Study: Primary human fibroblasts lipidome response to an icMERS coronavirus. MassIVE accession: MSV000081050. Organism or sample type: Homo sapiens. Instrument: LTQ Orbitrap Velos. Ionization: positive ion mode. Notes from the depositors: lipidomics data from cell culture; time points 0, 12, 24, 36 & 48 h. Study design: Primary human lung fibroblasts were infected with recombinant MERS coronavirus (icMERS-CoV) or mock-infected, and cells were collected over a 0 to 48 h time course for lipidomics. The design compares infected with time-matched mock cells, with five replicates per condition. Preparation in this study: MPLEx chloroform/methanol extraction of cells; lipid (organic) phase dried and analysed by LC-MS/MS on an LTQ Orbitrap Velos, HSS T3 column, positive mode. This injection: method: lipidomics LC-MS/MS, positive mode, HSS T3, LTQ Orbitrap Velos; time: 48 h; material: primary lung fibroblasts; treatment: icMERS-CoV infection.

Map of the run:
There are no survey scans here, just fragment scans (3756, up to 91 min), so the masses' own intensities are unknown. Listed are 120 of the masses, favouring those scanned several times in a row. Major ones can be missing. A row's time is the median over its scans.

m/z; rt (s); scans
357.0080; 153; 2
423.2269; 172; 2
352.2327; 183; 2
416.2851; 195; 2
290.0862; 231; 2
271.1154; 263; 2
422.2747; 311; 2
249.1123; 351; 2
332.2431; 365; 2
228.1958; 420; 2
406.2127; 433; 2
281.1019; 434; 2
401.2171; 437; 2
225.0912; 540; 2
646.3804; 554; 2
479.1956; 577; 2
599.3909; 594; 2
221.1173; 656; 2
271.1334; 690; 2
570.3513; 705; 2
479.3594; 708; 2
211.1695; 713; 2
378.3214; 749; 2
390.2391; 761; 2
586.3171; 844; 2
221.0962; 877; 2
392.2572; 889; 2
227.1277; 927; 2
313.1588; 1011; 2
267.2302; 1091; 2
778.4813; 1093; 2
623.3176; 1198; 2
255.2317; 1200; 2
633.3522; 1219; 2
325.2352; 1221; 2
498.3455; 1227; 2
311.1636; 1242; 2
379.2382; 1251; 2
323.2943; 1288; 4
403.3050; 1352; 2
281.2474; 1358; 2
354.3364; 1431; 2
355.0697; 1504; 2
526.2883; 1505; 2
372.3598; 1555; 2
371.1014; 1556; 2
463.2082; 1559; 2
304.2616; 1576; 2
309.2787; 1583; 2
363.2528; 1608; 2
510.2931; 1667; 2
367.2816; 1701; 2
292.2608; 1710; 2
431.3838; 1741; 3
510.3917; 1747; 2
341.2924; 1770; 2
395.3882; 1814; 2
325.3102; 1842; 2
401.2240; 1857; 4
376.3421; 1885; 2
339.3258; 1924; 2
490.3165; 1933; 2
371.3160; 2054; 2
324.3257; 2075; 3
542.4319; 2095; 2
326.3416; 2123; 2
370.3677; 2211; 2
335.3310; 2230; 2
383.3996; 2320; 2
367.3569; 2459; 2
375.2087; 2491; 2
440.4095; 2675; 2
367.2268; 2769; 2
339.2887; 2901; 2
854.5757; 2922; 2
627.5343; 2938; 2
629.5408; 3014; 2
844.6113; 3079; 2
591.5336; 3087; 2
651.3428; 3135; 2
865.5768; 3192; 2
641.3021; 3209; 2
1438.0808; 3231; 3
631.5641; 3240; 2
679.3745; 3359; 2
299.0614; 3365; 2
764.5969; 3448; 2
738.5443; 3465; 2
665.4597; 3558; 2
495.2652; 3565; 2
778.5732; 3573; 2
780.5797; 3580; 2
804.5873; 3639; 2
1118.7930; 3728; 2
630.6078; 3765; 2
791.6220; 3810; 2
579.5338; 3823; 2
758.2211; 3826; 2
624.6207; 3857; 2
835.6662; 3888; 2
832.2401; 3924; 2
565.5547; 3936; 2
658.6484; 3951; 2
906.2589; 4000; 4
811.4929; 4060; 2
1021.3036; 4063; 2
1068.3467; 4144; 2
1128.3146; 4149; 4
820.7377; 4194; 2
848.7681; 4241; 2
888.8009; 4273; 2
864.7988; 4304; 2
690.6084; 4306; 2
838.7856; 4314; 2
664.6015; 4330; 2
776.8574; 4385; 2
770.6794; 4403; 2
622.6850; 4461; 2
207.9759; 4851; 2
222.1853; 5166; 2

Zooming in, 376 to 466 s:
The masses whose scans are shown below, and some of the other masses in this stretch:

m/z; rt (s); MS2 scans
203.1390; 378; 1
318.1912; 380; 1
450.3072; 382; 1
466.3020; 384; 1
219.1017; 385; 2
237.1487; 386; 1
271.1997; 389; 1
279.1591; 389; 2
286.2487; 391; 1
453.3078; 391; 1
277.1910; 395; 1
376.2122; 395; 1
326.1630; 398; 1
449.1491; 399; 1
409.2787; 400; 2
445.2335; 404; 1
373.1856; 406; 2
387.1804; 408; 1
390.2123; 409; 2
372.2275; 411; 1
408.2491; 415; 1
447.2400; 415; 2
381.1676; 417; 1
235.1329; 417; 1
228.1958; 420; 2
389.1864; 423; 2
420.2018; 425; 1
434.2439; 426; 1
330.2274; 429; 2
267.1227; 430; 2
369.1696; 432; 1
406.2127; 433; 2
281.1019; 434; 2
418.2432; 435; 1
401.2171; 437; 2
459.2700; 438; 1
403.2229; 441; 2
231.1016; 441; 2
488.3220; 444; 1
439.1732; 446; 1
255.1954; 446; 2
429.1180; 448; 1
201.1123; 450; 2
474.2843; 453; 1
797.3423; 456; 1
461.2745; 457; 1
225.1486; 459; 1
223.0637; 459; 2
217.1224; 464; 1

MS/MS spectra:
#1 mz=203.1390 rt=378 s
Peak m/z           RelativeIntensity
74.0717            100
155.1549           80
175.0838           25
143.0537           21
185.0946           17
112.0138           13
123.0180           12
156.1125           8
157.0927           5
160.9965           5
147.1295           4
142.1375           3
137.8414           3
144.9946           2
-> Fragments with one fitting formula: 156.1125 C7H14N3O+, 155.1549 C9H19N2+.

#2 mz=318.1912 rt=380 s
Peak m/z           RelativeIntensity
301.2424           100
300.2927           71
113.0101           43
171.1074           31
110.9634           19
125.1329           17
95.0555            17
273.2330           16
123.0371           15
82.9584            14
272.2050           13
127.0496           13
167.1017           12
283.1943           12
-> Fragments with one fitting formula: 127.0496 C5H7N2O2+, 125.1329 C9H17+.

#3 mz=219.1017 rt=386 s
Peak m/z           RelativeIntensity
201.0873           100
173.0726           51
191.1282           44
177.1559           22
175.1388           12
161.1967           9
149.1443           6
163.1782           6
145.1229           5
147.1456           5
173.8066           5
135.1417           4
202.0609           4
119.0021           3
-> The ion is C13H15O3+. This scan alone may not settle the call. Much of the strong signal is not assigned to this ion.

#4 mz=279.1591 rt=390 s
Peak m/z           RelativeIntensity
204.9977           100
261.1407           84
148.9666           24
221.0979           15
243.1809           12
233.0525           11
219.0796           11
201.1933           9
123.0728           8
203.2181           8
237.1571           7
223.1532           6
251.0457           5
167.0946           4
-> The ion is C16H23O4+. This scan alone may not settle the call. Much of the strong signal is not assigned to this ion.

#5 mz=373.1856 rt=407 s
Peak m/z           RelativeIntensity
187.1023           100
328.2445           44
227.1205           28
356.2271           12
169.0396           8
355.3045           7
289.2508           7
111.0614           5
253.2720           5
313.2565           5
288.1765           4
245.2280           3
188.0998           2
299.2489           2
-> The ion is C18H29O8+. This scan alone may not settle the call. Much of the strong signal is not assigned to this ion.

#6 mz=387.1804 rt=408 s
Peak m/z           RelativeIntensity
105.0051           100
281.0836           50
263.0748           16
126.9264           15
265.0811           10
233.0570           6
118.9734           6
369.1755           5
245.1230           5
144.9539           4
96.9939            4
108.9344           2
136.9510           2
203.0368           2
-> Tentative composition C22H27O6+. This scan alone may not settle the call. Much of the strong signal is not assigned to this ion.

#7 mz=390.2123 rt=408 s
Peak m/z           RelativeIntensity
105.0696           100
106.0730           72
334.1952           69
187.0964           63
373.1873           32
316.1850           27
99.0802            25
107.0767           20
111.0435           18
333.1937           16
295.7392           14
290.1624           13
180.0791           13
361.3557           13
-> Tentative composition C18H32NO8+. This ion alone may not settle the call.

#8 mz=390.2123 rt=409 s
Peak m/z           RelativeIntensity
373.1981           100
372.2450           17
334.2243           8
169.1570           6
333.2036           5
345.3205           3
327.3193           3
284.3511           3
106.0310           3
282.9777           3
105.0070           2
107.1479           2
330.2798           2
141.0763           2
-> The ion is C18H32NO8+. This scan alone may not settle the call. Much of the strong signal is not assigned to this ion.

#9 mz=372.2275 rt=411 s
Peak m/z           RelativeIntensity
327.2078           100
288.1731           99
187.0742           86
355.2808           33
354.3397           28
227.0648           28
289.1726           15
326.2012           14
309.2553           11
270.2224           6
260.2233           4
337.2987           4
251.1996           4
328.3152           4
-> Formula candidates: C21H30N3O3+, score 0.33.

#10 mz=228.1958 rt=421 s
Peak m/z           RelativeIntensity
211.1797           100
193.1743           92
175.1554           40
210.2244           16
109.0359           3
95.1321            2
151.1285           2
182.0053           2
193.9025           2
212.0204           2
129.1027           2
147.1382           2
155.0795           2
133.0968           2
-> Tentative composition C13H26NO2+. This scan alone may not settle the call. Much of the strong signal is not assigned to this ion.

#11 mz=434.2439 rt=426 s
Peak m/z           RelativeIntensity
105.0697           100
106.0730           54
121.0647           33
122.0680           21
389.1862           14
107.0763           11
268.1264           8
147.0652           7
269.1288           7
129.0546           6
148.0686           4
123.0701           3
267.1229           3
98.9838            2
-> Mass differences fit C2H7N to 389.1862. Fragments with one fitting formula: 129.0546 C6H9O3+, 121.0647 C8H9O+, 105.0697 C8H9+.

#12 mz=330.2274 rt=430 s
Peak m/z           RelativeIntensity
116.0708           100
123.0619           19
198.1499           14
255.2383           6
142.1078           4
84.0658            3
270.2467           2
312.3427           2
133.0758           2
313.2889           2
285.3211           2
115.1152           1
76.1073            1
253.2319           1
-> Tentative composition C17H32NO5+.
Annotated peaks:
  116.0708 C5H10NO2+

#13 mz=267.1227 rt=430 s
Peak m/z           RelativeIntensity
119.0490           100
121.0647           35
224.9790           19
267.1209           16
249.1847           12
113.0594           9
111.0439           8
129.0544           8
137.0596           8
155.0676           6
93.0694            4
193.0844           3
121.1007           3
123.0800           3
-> Tentative composition C14H19O5+.
Annotated peaks:
  267.1209 precursor
  137.0596 C8H9O2+
  129.0544 C6H9O3+
  121.0647 C8H9O+
  119.0490 C8H7O+
  113.0594 C6H9O2+
  111.0439 C6H7O2+

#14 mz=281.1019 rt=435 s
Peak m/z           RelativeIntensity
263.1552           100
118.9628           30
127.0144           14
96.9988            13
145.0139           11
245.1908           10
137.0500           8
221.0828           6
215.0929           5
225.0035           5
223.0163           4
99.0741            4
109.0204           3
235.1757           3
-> The ion is C14H17O6+. This scan alone may not settle the call. Much of the strong signal is not assigned to this ion.

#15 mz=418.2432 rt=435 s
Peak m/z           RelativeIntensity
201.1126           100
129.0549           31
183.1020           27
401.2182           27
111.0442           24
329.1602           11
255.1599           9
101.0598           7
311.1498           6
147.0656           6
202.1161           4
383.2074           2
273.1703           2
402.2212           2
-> Tentative: (AA-BD)2 cylic (C20H32O8, [M+NH4]+), O=C1CCCCC(=O)OCCCCOC(=O)CCCCC(=O)OCCCCO1, or a close isomer.
Annotated peaks:
  401.2182 C20H33O8+ (loss of NH3)
  255.1599 C14H23O4+
  201.1126 C10H17O4+
  183.1020 C10H15O3+
  147.0656 C6H11O4+
  129.0549 C6H9O3+
  111.0442 C6H7O2+
  101.0598 C5H9O2+

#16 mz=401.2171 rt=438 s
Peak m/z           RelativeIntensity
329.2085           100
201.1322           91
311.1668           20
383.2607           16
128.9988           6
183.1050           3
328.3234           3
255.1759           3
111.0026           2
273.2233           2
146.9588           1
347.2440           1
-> Comes out with scan 15, and the two masses fit one molecule, C20H32O8, as [M+NH4]+ there and [M+H]+ here. The ion is then C20H33O8+.

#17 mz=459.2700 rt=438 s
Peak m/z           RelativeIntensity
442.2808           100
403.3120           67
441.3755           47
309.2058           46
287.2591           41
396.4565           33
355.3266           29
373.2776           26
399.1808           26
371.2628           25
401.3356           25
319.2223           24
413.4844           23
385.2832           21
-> The ion is C22H39N2O8+. This ion alone may not settle the call. Much of the strong signal is not assigned to this ion.

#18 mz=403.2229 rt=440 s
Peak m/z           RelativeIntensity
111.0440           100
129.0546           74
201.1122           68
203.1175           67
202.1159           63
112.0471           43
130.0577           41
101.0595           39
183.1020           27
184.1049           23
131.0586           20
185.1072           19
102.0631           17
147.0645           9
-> The ion is C20H33O8+. What was isolated is the M+2 isotope of that ion.

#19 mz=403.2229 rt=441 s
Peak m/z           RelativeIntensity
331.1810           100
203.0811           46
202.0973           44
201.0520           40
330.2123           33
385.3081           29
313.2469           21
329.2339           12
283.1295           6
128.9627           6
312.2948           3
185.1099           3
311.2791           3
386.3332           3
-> Tentative composition C20H33O8+. What was isolated is the M+2 isotope of that ion.

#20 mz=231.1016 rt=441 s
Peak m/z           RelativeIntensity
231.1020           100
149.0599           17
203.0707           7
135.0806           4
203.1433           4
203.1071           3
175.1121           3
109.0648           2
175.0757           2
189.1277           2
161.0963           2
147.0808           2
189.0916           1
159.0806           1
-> The ion is C14H15O3+.
Annotated peaks:
  231.1020 precursor
  203.1071 C13H15O2+ (loss of CO)
  203.0707 C12H11O3+ (loss of C2H4)
  189.0916 C12H13O2+ (loss of C2H2O)
  175.1121 C12H15O+ (loss of C2O2)
  175.0757 C11H11O2+ (loss of C3H4O)
  161.0963 C11H13O+ (loss of C3H2O2)
  159.0806 C11H11O+ (loss of C3H4O2)
  149.0599 C9H9O2+ (loss of C5H6O)
  147.0808 C10H11O+ (loss of C4H4O2)
  135.0806 C9H11O+ (loss of C5H4O2)
  109.0648 C7H9O+

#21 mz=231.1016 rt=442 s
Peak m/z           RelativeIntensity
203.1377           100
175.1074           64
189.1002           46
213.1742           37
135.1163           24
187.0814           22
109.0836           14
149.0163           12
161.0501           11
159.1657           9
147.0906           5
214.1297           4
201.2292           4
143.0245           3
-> The ion is C14H15O3+. This scan alone may not settle the call. Much of the strong signal is not assigned to this ion.

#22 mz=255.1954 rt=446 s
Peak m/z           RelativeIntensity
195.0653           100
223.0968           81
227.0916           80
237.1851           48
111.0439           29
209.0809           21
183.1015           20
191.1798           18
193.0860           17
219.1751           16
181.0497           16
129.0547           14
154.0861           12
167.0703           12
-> C15H27O3+; most likely C15H26O3 as [M+H]+. No structure assigned. Much of the strong signal is not assigned to this ion.

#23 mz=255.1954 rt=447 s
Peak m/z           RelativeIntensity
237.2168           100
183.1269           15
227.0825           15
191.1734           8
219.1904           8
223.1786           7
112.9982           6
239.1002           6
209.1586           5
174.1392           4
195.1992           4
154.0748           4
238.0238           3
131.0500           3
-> The ion is C15H27O3+. This scan alone may not settle the call. Much of the strong signal is not assigned to this ion.

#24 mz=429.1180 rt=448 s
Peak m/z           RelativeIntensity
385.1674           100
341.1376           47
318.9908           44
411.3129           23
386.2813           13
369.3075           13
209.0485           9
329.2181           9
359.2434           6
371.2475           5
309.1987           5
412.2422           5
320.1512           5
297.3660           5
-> Tentative composition C22H21O9+. This scan alone may not settle the call. Much of the strong signal is not assigned to this ion.

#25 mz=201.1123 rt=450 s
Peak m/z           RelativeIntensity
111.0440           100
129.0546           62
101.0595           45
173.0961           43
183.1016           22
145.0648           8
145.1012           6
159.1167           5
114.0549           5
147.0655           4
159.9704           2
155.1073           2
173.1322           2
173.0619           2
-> The ion is C10H17O4+.
Annotated peaks:
  183.1016 C10H15O3+ (loss of H2O)
  129.0546 C6H9O3+ (loss of C4H8O)
  111.0440 C6H7O2+ (loss of C4H10O2)
  101.0595 C5H9O2+

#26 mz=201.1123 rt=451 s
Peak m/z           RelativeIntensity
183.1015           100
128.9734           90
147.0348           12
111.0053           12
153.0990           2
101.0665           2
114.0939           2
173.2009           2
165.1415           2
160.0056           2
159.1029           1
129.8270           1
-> Tentative composition C10H17O4+. Much of the strong signal is not assigned to this ion.

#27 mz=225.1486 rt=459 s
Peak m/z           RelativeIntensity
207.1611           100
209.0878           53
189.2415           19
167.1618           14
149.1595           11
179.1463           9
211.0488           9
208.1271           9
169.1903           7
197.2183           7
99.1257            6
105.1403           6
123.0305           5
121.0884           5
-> Tentative composition C13H21O3+. This scan alone may not settle the call. Much of the strong signal is not assigned to this ion.

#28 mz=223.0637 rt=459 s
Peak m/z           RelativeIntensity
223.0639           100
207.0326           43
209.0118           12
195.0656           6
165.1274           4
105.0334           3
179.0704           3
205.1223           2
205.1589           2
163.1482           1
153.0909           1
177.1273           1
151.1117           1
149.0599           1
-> Reads as siloxane background ion.

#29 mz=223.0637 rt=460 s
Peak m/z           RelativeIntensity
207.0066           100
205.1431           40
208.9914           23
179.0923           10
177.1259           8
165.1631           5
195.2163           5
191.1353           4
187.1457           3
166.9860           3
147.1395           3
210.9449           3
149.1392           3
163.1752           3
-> Reads as siloxane background ion. This scan alone may not settle the call.

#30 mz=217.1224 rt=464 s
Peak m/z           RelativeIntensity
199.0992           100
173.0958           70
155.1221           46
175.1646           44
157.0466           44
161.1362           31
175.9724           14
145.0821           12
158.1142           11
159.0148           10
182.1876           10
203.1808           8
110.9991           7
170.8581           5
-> The ion is C14H17O2+. This scan alone may not settle the call. Much of the strong signal is not assigned to this ion.

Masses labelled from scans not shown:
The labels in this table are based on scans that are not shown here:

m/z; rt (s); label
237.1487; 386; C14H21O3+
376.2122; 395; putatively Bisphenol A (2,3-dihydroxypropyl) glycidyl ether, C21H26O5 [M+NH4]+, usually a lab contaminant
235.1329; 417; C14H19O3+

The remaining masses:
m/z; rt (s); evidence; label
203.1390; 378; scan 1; unlabelled
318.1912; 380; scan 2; unlabelled
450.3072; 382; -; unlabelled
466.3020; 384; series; likely a PEG-type polymer or detergent, one of a series 44.026 Da apart in neutral mass
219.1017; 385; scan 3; probably C13H15O3+ (the spectrum may be mixed)
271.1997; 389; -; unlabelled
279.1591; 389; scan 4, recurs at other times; probably C16H23O4+ (the spectrum may be mixed) (perhaps background, or a peak's tail)
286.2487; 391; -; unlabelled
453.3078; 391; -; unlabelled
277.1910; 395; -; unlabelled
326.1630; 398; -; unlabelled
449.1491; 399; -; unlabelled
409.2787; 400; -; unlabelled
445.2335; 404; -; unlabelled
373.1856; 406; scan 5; probably C18H29O8+ (the spectrum may be mixed)
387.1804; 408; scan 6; tentatively C22H27O6+ (the spectrum may be mixed)
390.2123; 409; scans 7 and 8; tentatively C18H32NO8+
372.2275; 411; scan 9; unlabelled
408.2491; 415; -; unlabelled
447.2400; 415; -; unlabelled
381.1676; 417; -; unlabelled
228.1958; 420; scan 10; tentatively C13H26NO2+ (the spectrum may be mixed)
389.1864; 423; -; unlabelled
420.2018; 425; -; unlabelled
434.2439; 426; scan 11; unlabelled
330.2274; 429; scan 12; tentatively C17H32NO5+
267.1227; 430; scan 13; tentatively C14H19O5+
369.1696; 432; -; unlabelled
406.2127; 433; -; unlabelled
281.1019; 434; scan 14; probably C14H17O6+ (the spectrum may be mixed)
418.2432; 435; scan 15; tentatively (AA-BD)2 cylic or an isomer, C20H32O8 [M+NH4]+, usually a lab contaminant
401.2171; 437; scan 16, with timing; probably [M+H]+ of the molecule that gives 418.2432 (tentatively (AA-BD)2 cylic or an isomer), usually a lab contaminant
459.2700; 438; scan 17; probably C22H39N2O8+ (the spectrum may be mixed)
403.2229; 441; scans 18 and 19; perhaps an isotope peak of C20H33O8+
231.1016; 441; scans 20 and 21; C14H15O3+
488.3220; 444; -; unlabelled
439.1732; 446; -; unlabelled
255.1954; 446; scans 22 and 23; probably C15H26O3 [M+H]+ (the spectrum may be mixed)
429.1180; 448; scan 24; tentatively C22H21O9+ (the spectrum may be mixed)
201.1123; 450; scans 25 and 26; C10H17O4+
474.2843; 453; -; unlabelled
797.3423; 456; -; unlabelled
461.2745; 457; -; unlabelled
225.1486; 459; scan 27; tentatively C13H21O3+ (the spectrum may be mixed)
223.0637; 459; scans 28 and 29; probably a siloxane background ion
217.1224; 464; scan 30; probably C14H17O2+ (the spectrum may be mixed)

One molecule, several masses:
- At 435 s, 2 masses probably come from one molecule, tentatively (AA-BD)2 cylic or an isomer (C20H32O8), usually a lab contaminant: 418.2432 [M+NH4]+ and 401.2171 [M+H]+.